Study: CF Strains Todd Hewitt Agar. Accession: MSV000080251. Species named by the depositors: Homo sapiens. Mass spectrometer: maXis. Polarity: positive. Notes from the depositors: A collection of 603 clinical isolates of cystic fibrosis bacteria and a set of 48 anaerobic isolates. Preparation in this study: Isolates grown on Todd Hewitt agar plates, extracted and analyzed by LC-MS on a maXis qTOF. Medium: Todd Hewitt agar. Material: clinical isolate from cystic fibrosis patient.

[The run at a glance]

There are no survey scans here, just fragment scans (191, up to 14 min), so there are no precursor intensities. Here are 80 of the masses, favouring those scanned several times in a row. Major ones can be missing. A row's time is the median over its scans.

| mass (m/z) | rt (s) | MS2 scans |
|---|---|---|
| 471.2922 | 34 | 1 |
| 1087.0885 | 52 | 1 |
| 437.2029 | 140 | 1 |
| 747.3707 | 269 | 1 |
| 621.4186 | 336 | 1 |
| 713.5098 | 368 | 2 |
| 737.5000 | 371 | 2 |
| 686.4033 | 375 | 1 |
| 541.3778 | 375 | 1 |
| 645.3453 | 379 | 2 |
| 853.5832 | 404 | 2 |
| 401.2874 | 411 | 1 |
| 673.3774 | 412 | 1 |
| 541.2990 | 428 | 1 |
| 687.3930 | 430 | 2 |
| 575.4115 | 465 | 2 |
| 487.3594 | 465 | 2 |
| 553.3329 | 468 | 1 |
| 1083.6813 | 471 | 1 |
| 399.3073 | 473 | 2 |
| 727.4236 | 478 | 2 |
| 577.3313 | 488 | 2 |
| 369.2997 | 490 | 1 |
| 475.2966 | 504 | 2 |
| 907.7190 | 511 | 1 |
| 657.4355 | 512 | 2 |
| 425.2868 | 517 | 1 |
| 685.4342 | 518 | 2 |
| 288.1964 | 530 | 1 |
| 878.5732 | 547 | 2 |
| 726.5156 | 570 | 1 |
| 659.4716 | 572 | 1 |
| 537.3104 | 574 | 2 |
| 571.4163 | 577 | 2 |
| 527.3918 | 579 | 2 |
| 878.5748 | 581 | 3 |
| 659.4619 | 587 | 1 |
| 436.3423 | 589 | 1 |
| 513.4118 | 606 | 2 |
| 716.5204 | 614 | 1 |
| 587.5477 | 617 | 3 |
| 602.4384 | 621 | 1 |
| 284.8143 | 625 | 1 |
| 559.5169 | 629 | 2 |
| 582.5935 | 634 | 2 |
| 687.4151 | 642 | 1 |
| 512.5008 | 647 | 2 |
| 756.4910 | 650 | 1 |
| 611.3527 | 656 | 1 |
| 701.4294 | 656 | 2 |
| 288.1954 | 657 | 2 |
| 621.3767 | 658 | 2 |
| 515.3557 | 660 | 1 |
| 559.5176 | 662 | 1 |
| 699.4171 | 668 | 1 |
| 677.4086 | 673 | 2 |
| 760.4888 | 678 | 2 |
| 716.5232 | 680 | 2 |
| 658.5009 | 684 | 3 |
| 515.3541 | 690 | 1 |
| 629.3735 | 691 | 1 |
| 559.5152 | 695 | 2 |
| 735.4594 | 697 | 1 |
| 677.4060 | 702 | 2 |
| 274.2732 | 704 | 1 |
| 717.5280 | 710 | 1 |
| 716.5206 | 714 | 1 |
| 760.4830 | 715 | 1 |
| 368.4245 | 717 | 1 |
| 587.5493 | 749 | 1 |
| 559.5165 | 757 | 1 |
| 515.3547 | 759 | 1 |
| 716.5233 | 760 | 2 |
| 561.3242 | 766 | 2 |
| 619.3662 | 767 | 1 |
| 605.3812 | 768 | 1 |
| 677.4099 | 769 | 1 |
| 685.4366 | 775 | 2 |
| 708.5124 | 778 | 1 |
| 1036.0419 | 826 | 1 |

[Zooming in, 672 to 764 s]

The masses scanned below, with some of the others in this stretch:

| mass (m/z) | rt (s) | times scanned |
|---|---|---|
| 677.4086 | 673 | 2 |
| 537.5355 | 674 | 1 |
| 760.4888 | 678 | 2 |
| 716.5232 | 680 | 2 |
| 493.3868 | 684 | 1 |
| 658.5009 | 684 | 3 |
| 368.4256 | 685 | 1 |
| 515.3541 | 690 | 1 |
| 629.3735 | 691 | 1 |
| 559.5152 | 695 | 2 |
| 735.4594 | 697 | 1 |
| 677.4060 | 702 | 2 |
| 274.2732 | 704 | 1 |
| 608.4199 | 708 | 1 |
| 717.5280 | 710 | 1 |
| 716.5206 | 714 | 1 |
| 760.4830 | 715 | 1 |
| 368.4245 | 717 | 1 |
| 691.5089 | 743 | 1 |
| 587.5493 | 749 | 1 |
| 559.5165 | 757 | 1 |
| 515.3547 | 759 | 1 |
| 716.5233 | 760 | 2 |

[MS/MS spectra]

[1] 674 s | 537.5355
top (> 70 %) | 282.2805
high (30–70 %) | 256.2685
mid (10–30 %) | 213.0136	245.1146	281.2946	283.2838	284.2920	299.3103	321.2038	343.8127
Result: Ion formula probably C34H69N2O2+. Much of the strong signal is not assigned to this ion.

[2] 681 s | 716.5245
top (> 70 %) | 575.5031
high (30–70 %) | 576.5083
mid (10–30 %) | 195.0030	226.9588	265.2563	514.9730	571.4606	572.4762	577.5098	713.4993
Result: Lipid: PE 34:2 (C39H74NO8P, [M+H]+). Sum composition; the individual chains are not resolved.
Peak formulas, by exact mass:
572.4762 C33H67NO4P+
575.5031 C37H67O4+
576.5083 C33H71NO4P+

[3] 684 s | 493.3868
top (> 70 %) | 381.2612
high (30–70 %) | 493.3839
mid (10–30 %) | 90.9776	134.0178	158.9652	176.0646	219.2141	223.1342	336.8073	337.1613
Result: Ion formula probably C28H54NaO5+. This scan alone may not settle the call. Much of the strong signal is not assigned to this ion.

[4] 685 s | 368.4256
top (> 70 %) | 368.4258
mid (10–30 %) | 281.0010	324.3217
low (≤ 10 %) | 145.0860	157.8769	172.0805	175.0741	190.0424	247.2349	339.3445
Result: Ion formula probably C25H54N+. This scan alone may not settle the call.

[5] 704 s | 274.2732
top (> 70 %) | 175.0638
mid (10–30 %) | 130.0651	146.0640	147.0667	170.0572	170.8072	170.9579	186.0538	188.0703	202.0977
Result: No confident match or formula.

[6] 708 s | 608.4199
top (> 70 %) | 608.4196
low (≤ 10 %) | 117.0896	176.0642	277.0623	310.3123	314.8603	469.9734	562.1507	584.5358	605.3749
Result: Ion formula probably C36H60NNaO3P+. This ion alone may not settle the call.

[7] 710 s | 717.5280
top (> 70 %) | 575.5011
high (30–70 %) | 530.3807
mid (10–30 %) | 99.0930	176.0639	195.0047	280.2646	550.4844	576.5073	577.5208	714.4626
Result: A weak lead: PE 34:2, C39H74NO8P, [M+H]+. What was isolated is the M+1 isotope of that ion.

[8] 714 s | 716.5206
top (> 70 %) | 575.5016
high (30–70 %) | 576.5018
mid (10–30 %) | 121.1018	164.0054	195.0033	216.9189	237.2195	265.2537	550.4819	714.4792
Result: PE 34:2, C39H74NO8P, [M+H]+; phosphatidylethanolamine by its class-specific fragments. Sum composition; the individual chains are not resolved.
Peak formulas, by exact mass:
121.1018 C9H13+
195.0033 C5H8O6P+
237.2195 C16H29O+
265.2537 C18H33O+
550.4819 C34H64NO4+
575.5016 C37H67O4+

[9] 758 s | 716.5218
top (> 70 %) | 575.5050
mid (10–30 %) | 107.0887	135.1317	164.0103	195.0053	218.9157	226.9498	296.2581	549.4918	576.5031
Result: Lipid: PE 34:2 (C39H74NO8P, [M+H]+).
Peak formulas, by exact mass:
164.0103 C4H7NO4P+
195.0053 C5H8O6P+
296.2581 C18H34NO2+
575.5050 C37H67O4+

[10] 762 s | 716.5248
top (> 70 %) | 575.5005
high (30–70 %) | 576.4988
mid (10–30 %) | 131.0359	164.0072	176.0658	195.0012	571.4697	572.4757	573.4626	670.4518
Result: Fragments are those of a phosphatidylethanolamine. Mass fits PE 34:2, C39H74NO8P, as [M+H]+.
Peak formulas, by exact mass:
571.4697 C37H63O4+
572.4757 C33H67NO4P+
573.4626 C33H66O5P+
575.5005 C37H67O4+
576.4988 C36H66NO4+

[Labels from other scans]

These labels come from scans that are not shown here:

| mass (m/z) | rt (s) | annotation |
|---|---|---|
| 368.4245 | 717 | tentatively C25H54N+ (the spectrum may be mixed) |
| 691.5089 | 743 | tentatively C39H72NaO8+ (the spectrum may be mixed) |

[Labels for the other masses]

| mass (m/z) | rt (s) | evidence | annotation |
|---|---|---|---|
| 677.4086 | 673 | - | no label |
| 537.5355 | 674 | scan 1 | tentatively C34H69N2O2+ (the spectrum may be mixed) |
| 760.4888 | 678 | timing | probably [M+2Na-H]+ of the molecule that gives 716.5232 (PE 34:2) |
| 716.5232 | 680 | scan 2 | PE 34:2, C39H74NO8P [M+H]+ |
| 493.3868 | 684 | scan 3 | tentatively C28H54NaO5+ (the spectrum may be mixed) |
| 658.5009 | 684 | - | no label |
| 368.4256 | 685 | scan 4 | tentatively C25H54N+ |
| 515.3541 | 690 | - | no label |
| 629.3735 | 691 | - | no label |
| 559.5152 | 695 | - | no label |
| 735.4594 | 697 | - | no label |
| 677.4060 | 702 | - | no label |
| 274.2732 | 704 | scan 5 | no label |
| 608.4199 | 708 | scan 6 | tentatively C36H60NNaO3P+ |
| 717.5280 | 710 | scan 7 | perhaps an isotope peak of C39H75NO8P+ |
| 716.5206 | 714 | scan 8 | PE 34:2, C39H74NO8P [M+H]+ |
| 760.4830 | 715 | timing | probably [M+2Na-H]+ of the molecule that gives 716.5206 (PE 34:2) |
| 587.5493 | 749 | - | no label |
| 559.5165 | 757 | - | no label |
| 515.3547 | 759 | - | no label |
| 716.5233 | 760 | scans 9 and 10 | PE 34:2, C39H74NO8P [M+H]+ |

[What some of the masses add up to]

- At 680 s, 2 masses probably come from one molecule, PE 34:2 (C39H74NO8P): 716.5232 [M+H]+ and 760.4888 [M+2Na-H]+.
- At 714 s, 2 masses probably come from one molecule, PE 34:2 (C39H74NO8P): 716.5206 [M+H]+ and 760.4830 [M+2Na-H]+.